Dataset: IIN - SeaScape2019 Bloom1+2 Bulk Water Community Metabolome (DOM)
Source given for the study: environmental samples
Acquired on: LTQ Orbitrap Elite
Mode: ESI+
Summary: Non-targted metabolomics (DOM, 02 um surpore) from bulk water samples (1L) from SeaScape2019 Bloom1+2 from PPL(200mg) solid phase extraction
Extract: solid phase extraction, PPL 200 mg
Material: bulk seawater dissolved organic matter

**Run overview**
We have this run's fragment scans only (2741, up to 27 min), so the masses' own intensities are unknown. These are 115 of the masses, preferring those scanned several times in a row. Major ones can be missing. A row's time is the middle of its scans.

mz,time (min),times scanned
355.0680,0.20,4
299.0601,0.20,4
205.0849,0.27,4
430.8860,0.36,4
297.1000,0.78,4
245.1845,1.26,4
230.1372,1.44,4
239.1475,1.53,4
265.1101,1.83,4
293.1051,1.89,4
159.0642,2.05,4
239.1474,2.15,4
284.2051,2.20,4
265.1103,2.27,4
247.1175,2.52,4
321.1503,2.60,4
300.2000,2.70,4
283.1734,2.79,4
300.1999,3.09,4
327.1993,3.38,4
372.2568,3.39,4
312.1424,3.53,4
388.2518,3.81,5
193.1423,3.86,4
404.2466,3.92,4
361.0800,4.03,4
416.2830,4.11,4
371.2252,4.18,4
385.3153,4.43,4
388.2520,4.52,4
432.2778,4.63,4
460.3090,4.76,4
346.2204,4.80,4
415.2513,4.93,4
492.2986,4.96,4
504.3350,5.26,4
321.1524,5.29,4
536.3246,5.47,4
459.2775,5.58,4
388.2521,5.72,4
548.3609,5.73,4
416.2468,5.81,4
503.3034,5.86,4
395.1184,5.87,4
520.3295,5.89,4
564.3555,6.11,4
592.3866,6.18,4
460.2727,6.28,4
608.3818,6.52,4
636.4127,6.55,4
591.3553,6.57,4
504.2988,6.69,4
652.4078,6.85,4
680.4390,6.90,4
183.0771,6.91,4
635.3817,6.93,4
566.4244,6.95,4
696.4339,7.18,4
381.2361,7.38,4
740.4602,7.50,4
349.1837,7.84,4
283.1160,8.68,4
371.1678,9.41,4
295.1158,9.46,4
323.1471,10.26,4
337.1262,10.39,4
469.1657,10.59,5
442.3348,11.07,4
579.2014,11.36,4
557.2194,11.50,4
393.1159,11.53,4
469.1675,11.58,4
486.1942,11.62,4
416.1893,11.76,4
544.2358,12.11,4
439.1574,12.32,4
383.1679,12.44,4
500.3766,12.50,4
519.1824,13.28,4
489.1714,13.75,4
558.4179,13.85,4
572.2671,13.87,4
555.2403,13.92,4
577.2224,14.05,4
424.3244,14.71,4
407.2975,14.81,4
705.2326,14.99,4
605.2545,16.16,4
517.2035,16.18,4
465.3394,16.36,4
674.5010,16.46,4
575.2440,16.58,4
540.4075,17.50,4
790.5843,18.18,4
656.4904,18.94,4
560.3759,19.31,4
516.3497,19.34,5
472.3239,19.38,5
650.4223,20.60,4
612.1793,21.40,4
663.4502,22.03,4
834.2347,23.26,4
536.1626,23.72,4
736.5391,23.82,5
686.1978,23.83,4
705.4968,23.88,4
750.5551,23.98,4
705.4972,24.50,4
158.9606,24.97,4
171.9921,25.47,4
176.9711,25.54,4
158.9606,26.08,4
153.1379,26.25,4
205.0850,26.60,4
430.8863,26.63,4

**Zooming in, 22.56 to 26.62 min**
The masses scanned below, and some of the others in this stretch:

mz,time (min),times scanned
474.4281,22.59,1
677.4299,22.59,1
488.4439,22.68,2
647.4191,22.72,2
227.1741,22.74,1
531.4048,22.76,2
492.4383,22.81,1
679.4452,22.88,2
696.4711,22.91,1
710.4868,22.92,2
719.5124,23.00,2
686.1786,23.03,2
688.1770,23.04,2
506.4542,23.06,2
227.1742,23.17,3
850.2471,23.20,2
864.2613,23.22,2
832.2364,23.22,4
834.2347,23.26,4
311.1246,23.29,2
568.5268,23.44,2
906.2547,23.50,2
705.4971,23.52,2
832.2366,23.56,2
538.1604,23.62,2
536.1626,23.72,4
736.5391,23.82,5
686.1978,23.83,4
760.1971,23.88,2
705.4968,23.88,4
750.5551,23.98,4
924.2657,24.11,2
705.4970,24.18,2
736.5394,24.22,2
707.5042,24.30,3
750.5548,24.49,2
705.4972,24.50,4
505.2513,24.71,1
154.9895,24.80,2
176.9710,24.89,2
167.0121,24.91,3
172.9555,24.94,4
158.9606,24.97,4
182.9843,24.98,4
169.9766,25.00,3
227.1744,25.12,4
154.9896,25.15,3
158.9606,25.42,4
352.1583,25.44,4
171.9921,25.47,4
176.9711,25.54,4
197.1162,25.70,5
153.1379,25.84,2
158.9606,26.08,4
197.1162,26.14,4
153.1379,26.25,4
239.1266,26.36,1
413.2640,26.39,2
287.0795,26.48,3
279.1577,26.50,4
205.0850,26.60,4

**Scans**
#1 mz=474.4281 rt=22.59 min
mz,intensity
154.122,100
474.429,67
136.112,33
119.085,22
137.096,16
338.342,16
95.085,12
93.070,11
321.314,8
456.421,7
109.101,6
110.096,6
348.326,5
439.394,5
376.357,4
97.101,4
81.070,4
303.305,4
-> Ion formula probably C31H56NO2+. (p = 0.82).
Peak assignments: m/z 474.429 C31H56NO2+ (precursor); m/z 376.357 C25H46NO+ (loss of C6H10O); m/z 348.326 C23H42NO+; m/z 321.314 C22H41O+; m/z 154.122 C9H16NO+; m/z 137.096 C9H13O+; m/z 136.112 C9H14N+; m/z 119.085 C9H11+; m/z 110.096 C7H12N+; m/z 109.101 C8H13+; m/z 97.101 C7H13+; m/z 95.085 C7H11+; m/z 93.070 C7H9+

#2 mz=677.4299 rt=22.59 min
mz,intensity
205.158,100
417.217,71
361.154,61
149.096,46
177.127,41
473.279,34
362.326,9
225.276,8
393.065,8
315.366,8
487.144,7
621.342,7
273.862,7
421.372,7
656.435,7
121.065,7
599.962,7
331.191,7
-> Ion C42H62O5P+, likely [M+H]+ of C42H61O5P; structure open. (p = 0.78).
Ranked candidates for C42H61O5P [M+H]+: Cc1cc(CCCOP2(=O)Oc3c(cc(C(C)(C)C)cc3C(C)(C)C)-c3cc(C(C)(C)C)cc(C(C)(C)C)c3O2)cc(C(C)(C)C)c1O (18%); something else (82%)
Peak assignments: m/z 473.279 C28H42O4P+; m/z 417.217 C24H34O4P+; m/z 361.154 C20H26O4P+; m/z 205.158 C14H21O+; m/z 177.127 C12H17O+; m/z 149.096 C10H13O+; m/z 121.065 C8H9O+

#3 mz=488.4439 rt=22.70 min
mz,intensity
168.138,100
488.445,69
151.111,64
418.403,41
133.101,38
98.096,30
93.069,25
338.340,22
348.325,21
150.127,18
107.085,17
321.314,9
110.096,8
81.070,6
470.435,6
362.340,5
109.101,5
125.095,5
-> The ion is C32H58NO2+. (p = 0.94).
Peak assignments: m/z 488.445 C32H58NO2+ (precursor); m/z 470.435 C32H56NO+ (loss of H2O); m/z 418.403 C28H52NO+ (loss of C4H6O); m/z 362.340 C24H44NO+; m/z 348.325 C23H42NO+; m/z 338.340 C22H44NO+; m/z 321.314 C22H41O+; m/z 168.138 C10H18NO+; m/z 151.111 C10H15O+; m/z 150.127 C10H16N+; m/z 133.101 C10H13+; m/z 125.095 C8H13O+; m/z 110.096 C7H12N+; m/z 109.101 C8H13+; m/z 107.085 C8H11+; m/z 98.096 C6H12N+; m/z 93.069 C7H9+; m/z 81.070 C6H9+

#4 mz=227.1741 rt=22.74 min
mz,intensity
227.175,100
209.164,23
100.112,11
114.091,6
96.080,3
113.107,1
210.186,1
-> Ion C12H23N2O2+, likely [M+H]+ of C12H22N2O2; structure open. (p = 0.93).
Ranked candidates for C12H22N2O2 [M+H]+: 1,8-diazacyclotetradeca-7,14-diene-7,14-diol, OC1=NCCCCCC(O)=NCCCCC1 (41%); 1,8-diazacyclotetradecane-2,7-dione, O=C1CCCCC(=O)NCCCCCCN1 (11%); 6-(3,4,5,6-tetrahydro-2H-azepin-7-ylamino)hexanoic acid, O=C(O)CCCCCNC1=NCCCCC1 (6%); something else (42%)
Peak assignments: m/z 227.175 C12H23N2O2+ (precursor); m/z 209.164 C12H21N2O+ (loss of H2O); m/z 114.091 C6H12NO+; m/z 113.107 C6H13N2+; m/z 100.112 C6H14N+; m/z 96.080 C6H10N+

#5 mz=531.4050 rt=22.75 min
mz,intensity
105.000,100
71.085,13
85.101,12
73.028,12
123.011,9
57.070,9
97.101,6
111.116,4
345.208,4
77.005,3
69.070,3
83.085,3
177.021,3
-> [M+H]+ of C30H58O5S; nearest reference CCCCCCCCCCCCOC(=O)CCSCCC(=O)OCCCCCCC(O)CCCCC, or a close isomer. Chain isomers are possible.
Peak assignments: m/z 345.208 C18H33O4S+; m/z 177.021 C6H9O4S+; m/z 123.011 C3H7O3S+; m/z 111.116 C8H15+; m/z 105.000 C3H5O2S+; m/z 97.101 C7H13+; m/z 85.101 C6H13+; m/z 83.085 C6H11+; m/z 77.005 C2H5OS+; m/z 73.028 C3H5O2+; m/z 71.085 C5H11+

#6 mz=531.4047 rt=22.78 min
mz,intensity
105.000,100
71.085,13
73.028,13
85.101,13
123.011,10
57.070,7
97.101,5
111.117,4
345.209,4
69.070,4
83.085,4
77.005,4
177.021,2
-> Level 3: C30H58O5S | [M+H]+ | CCCCCCCCCCCCOC(=O)CCSCCC(=O)OCCCCCCC(O)CCCCC or isomer Chain, branch and double-bond positions are not determined.
Peak assignments: m/z 345.209 C18H33O4S+; m/z 177.021 C6H9O4S+; m/z 123.011 C3H7O3S+; m/z 111.117 C8H15+; m/z 105.000 C3H5O2S+; m/z 97.101 C7H13+; m/z 85.101 C6H13+; m/z 83.085 C6H11+; m/z 77.005 C2H5OS+; m/z 73.028 C3H5O2+; m/z 71.085 C5H11+

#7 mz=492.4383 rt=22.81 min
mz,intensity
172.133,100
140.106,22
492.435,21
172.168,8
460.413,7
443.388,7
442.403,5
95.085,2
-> The ion is C31H58NO3+. (p = 0.96).
Peak assignments: m/z 492.435 C31H58NO3+ (precursor); m/z 460.413 C30H54NO2+ (loss of CH4O); m/z 443.388 C30H51O2+; m/z 442.403 C30H52NO+; m/z 172.168 C10H22NO+; m/z 172.133 C9H18NO2+; m/z 140.106 C8H14NO+

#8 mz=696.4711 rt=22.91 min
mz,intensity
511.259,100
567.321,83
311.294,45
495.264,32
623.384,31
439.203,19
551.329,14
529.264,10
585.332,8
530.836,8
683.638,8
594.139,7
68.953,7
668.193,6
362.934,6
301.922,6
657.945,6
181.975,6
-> Tentative formulas, best first: C42H67NO5P+ 0.22. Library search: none.

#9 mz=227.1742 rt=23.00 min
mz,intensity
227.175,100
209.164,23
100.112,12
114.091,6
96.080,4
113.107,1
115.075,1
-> The ion is C12H23N2O2+. (p = 0.99).
Peak assignments: m/z 227.175 C12H23N2O2+ (precursor); m/z 209.164 C12H21N2O+ (loss of H2O); m/z 114.091 C6H12NO+; m/z 113.107 C6H13N2+; m/z 100.112 C6H14N+; m/z 96.080 C6H10N+

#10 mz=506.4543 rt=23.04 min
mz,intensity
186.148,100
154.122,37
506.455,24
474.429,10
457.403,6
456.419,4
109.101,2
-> The ion is C32H60NO3+. (p = 0.99).
Peak assignments: m/z 506.455 C32H60NO3+ (precursor); m/z 474.429 C31H56NO2+ (loss of CH4O); m/z 457.403 C31H53O2+; m/z 186.148 C10H20NO2+; m/z 154.122 C9H16NO+

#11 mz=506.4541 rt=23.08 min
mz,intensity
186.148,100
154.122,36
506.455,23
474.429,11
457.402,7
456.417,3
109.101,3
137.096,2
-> The ion is C32H60NO3+. (p = 0.99).
Peak assignments: m/z 506.455 C32H60NO3+ (precursor); m/z 474.429 C31H56NO2+ (loss of CH4O); m/z 457.402 C31H53O2+; m/z 186.148 C10H20NO2+; m/z 154.122 C9H16NO+

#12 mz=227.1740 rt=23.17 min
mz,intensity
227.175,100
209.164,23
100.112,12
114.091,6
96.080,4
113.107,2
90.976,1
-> Ion C12H23N2O2+, likely [M+H]+ of C12H22N2O2; structure open. (p = 0.93).
Ranked candidates for C12H22N2O2 [M+H]+: 1,8-diazacyclotetradeca-7,14-diene-7,14-diol, OC1=NCCCCCC(O)=NCCCCC1 (41%); 1,8-diazacyclotetradecane-2,7-dione, O=C1CCCCC(=O)NCCCCCCN1 (11%); 6-(3,4,5,6-tetrahydro-2H-azepin-7-ylamino)hexanoic acid, O=C(O)CCCCCNC1=NCCCCC1 (6%); something else (42%)
Peak assignments: m/z 227.175 C12H23N2O2+ (precursor); m/z 209.164 C12H21N2O+ (loss of H2O); m/z 114.091 C6H12NO+; m/z 113.107 C6H13N2+; m/z 100.112 C6H14N+; m/z 96.080 C6H10N+

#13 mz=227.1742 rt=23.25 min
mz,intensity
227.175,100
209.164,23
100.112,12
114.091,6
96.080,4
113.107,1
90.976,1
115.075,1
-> The ion is C12H23N2O2+. (p = 0.99).
Peak assignments: m/z 227.175 C12H23N2O2+ (precursor); m/z 209.164 C12H21N2O+ (loss of H2O); m/z 114.091 C6H12NO+; m/z 100.112 C6H14N+; m/z 96.080 C6H10N+

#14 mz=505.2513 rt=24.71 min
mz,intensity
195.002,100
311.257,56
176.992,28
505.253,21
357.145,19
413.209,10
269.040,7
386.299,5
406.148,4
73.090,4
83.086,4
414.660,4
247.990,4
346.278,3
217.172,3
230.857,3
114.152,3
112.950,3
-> [M+Na]+ of LPG 16:1, C22H43O9P. (p = 0.94).
Peak assignments: m/z 505.253 C22H43NaO9P+ (precursor); m/z 413.209 C21H34O6P+; m/z 311.257 C19H35O3+; m/z 195.002 C3H9NaO6P+; m/z 176.992 C3H7NaO5P+

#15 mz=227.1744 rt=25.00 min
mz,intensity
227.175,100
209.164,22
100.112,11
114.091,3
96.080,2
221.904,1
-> Ion C12H23N2O2+, likely [M+H]+ of C12H22N2O2; structure open. (p = 0.93).
Ranked candidates for C12H22N2O2 [M+H]+: 1,8-diazacyclotetradeca-7,14-diene-7,14-diol, OC1=NCCCCCC(O)=NCCCCC1 (41%); 1,8-diazacyclotetradecane-2,7-dione, O=C1CCCCC(=O)NCCCCCCN1 (11%); 6-(3,4,5,6-tetrahydro-2H-azepin-7-ylamino)hexanoic acid, O=C(O)CCCCCNC1=NCCCCC1 (6%); something else (42%)
Peak assignments: m/z 227.175 C12H23N2O2+ (precursor); m/z 209.164 C12H21N2O+ (loss of H2O); m/z 114.091 C6H12NO+; m/z 100.112 C6H14N+; m/z 96.080 C6H10N+

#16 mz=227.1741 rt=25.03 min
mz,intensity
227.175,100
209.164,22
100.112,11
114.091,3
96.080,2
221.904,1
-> Ion C12H23N2O2+, likely [M+H]+ of C12H22N2O2; structure open. (p = 0.93).
Ranked candidates for C12H22N2O2 [M+H]+: 1,8-diazacyclotetradeca-7,14-diene-7,14-diol, OC1=NCCCCCC(O)=NCCCCC1 (41%); 1,8-diazacyclotetradecane-2,7-dione, O=C1CCCCC(=O)NCCCCCCN1 (11%); 6-(3,4,5,6-tetrahydro-2H-azepin-7-ylamino)hexanoic acid, O=C(O)CCCCCNC1=NCCCCC1 (6%); something else (42%)
Peak assignments: m/z 227.175 C12H23N2O2+ (precursor); m/z 209.164 C12H21N2O+ (loss of H2O); m/z 114.091 C6H12NO+; m/z 100.112 C6H14N+; m/z 96.080 C6H10N+

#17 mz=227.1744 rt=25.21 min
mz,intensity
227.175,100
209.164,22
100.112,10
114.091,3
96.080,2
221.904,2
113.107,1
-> Ion C12H23N2O2+, likely [M+H]+ of C12H22N2O2; structure open. (p = 0.93).
Ranked candidates for C12H22N2O2 [M+H]+: 1,8-diazacyclotetradeca-7,14-diene-7,14-diol, OC1=NCCCCCC(O)=NCCCCC1 (41%); 1,8-diazacyclotetradecane-2,7-dione, O=C1CCCCC(=O)NCCCCCCN1 (11%); 6-(3,4,5,6-tetrahydro-2H-azepin-7-ylamino)hexanoic acid, O=C(O)CCCCCNC1=NCCCCC1 (6%); something else (42%)
Peak assignments: m/z 227.175 C12H23N2O2+ (precursor); m/z 209.164 C12H21N2O+ (loss of H2O); m/z 114.091 C6H12NO+; m/z 100.112 C6H14N+; m/z 96.080 C6H10N+

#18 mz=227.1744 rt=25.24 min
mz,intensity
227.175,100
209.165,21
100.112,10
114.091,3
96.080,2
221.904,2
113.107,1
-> The ion is C12H23N2O2+. (p = 0.99).
Peak assignments: m/z 227.175 C12H23N2O2+ (precursor); m/z 209.165 C12H21N2O+ (loss of H2O); m/z 114.091 C6H12NO+; m/z 100.112 C6H14N+; m/z 96.080 C6H10N+

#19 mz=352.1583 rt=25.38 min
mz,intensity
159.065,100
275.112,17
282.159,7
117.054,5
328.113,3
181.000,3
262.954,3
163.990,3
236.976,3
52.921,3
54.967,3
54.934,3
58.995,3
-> Ion C14H26NO9+, likely [M+NH4]+ of C14H22O9; structure open. (p = 0.98).
Ranked candidates for C14H22O9 [M+NH4]+: [2-acetyloxy-3-(2,3-diacetyloxypropoxy)propyl] acetate, CC(=O)OCC(COCC(COC(C)=O)OC(C)=O)OC(C)=O (45%); CC(=O)OCC(COC(C)=O)OC(COC(C)=O)COC(C)=O (13%); CC(=O)OCC(COC(C)=O)OCC(COC(C)=O)OC(C)=O (9%); something else (33%)
Peak assignments: m/z 275.112 C12H19O7+ (loss of C2H7NO2); m/z 159.065 C7H11O4+; m/z 117.054 C5H9O3+

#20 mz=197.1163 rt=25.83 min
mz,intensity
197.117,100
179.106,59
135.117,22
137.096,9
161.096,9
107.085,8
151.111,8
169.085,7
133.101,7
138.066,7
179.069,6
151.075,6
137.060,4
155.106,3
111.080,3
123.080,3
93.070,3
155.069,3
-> [M+H]+ of C11H16O3. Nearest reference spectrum Loliolide, CC1(C)CC(O)CC2(C)OC(=O)C=C12; the fit is partial, so an isomer is as likely.
Peak assignments: m/z 197.117 C11H17O3+ (precursor); m/z 179.106 C11H15O2+ (loss of H2O); m/z 161.096 C11H13O+ (loss of 2 H2O); m/z 151.111 C10H15O+ (loss of CH2O2); m/z 151.075 C9H11O2+ (loss of C2H6O); m/z 137.096 C9H13O+ (loss of C2H4O2); m/z 137.060 C8H9O2+ (loss of C3H8O); m/z 135.117 C10H15+ (loss of CH2O3); m/z 133.101 C10H13+ (loss of CH2O2 + H2O); m/z 123.080 C8H11O+ (loss of C3H6O2); m/z 107.085 C8H11+ (loss of C3H6O3); m/z 93.070 C7H9+

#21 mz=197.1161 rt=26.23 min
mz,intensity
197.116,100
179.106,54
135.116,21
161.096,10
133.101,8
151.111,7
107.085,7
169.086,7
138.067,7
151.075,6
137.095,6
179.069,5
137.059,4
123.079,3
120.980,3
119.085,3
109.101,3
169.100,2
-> Formula C11H16O3, ion [M+H]+. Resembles Loliolide (CC1(C)CC(O)CC2(C)OC(=O)C=C12) but not peak for peak; possibly an isomer.
Peak assignments: m/z 197.116 C11H17O3+ (precursor); m/z 179.106 C11H15O2+ (loss of H2O); m/z 161.096 C11H13O+ (loss of 2 H2O); m/z 151.111 C10H15O+ (loss of CH2O2); m/z 151.075 C9H11O2+ (loss of C2H6O); m/z 137.095 C9H13O+ (loss of C2H4O2); m/z 137.059 C8H9O2+ (loss of C3H8O); m/z 135.116 C10H15+ (loss of CH2O3); m/z 133.101 C10H13+ (loss of CH2O2 + H2O); m/z 123.079 C8H11O+ (loss of C3H6O2); m/z 119.085 C9H11+ (loss of C2H6O3); m/z 109.101 C8H13+ (loss of C3H4O3); m/z 107.085 C8H11+ (loss of C3H6O3)

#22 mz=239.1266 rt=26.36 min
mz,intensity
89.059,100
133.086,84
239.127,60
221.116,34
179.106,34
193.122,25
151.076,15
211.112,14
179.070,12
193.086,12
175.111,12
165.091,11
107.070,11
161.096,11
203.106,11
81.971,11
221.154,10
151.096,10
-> Ion C13H19O4+, likely [M+H]+ of C13H18O4; structure open. (p = 0.94).
Ranked candidates for C13H18O4 [M+H]+: CC12CCC(=O)C(CCC(=O)O)C1CCC2=O (6%); CC12C=CC3(OO1)C(C)(C)CCC(=O)C3(C)O2 (6%); something else (88%)
Peak assignments: m/z 239.127 C13H19O4+ (precursor); m/z 221.116 C13H17O3+ (loss of H2O); m/z 203.106 C13H15O2+ (loss of 2 H2O); m/z 193.122 C12H17O2+ (loss of CH2O2); m/z 193.086 C11H13O3+ (loss of C2H6O); m/z 179.106 C11H15O2+ (loss of C2H4O2); m/z 179.070 C10H11O3+ (loss of C3H8O); m/z 175.111 C12H15O+ (loss of CH2O2 + H2O); m/z 165.091 C10H13O2+ (loss of C3H6O2); m/z 161.096 C11H13O+ (loss of C2H6O3); m/z 151.096 C6H15O4+ (loss of C7H4); m/z 151.076 C9H11O2+ (loss of C4H8O2); m/z 133.086 C6H13O3+; m/z 107.070 C4H11O3+; m/z 89.059 C4H9O2+

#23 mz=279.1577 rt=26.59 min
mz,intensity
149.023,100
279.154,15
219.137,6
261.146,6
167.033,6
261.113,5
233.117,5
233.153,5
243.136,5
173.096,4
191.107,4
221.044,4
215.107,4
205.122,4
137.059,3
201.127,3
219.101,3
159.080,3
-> Ion C16H23O4+, likely [M+H]+ of C16H22O4; structure open. (p = 0.96). Likely class: Benzene and substituted derivatives.
Ranked candidates for C16H22O4 [M+H]+: Dibutyl phthalate, CCCCOC(=O)c1ccccc1C(=O)OCCCC (10%); MEHP, CCCCC(CC)COC(=O)c1ccccc1C(=O)O (4%); Diisobutyl phthalate, CC(C)COC(=O)c1ccccc1C(=O)OCC(C)C (4%); something else (82%)
Peak assignments: m/z 243.136 C16H19O2+ (loss of 2 H2O); m/z 233.153 C15H21O2+ (loss of CH2O2); m/z 233.117 C14H17O3+ (loss of C2H6O); m/z 219.137 C14H19O2+ (loss of C2H4O2); m/z 191.107 C12H15O2+ (loss of C4H8O2); m/z 173.096 C12H13O+; m/z 167.033 C8H7O4+; m/z 149.023 C8H5O3+

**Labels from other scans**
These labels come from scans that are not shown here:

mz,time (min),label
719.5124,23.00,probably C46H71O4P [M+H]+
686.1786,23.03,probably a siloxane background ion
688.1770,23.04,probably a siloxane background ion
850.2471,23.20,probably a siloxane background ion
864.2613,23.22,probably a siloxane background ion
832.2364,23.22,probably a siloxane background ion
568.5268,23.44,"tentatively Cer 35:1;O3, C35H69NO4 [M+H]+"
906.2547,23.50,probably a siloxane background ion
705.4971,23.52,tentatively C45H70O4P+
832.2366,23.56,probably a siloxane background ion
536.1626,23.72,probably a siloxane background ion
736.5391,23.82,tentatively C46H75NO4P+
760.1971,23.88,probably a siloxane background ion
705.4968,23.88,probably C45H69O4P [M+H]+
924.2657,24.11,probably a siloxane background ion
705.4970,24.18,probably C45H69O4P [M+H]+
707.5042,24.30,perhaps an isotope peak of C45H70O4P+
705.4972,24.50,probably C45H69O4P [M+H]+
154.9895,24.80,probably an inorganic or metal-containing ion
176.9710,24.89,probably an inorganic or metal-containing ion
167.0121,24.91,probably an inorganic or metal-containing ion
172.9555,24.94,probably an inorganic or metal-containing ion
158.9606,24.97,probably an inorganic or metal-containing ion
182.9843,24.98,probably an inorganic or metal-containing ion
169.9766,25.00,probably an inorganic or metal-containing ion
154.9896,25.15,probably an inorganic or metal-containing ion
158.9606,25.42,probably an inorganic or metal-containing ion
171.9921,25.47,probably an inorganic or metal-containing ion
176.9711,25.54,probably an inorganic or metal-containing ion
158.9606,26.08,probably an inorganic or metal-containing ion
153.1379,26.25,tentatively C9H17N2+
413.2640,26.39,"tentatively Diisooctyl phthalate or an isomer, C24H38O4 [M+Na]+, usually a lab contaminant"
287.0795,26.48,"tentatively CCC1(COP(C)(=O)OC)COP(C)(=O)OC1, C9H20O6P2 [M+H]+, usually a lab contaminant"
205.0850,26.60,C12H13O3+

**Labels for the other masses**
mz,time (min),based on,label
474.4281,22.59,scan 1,tentatively C31H56NO2+
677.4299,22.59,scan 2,probably C42H61O5P [M+H]+
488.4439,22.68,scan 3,C32H58NO2+
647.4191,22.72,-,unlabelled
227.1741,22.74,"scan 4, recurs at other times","probably C12H22N2O2 [M+H]+ (perhaps background, or a peak's tail)"
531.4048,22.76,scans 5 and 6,"tentatively CCCCCCCCCCCCOC(=O)CCSCCC(=O)OCCCCCCC(O)CCCCC or an isomer, C30H58O5S [M+H]+, usually a lab contaminant"
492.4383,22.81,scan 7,C31H58NO3+
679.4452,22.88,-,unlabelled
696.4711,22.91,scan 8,unlabelled
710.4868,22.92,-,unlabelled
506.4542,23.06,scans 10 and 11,C32H60NO3+
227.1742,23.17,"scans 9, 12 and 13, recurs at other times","probably C12H22N2O2 [M+H]+ (perhaps background, or a peak's tail)"
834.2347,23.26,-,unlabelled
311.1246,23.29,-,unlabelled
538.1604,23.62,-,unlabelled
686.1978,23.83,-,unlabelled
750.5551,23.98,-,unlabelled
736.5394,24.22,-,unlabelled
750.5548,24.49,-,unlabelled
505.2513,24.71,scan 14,"LPG 16:1, C22H43O9P [M+Na]+"
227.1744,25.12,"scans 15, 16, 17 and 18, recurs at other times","probably C12H22N2O2 [M+H]+ (perhaps background, or a peak's tail)"
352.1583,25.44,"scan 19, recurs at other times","probably C14H22O9 [M+NH4]+ (perhaps background, or a peak's tail)"
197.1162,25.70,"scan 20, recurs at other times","tentatively Loliolide or an isomer, C11H16O3 [M+H]+ (perhaps background, or a peak's tail)"
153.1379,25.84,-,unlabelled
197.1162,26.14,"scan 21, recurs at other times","tentatively Loliolide or an isomer, C11H16O3 [M+H]+ (perhaps background, or a peak's tail)"
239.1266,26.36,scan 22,probably C13H18O4 [M+H]+
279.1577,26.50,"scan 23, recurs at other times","probably C16H22O4 [M+H]+ (perhaps background, or a peak's tail)"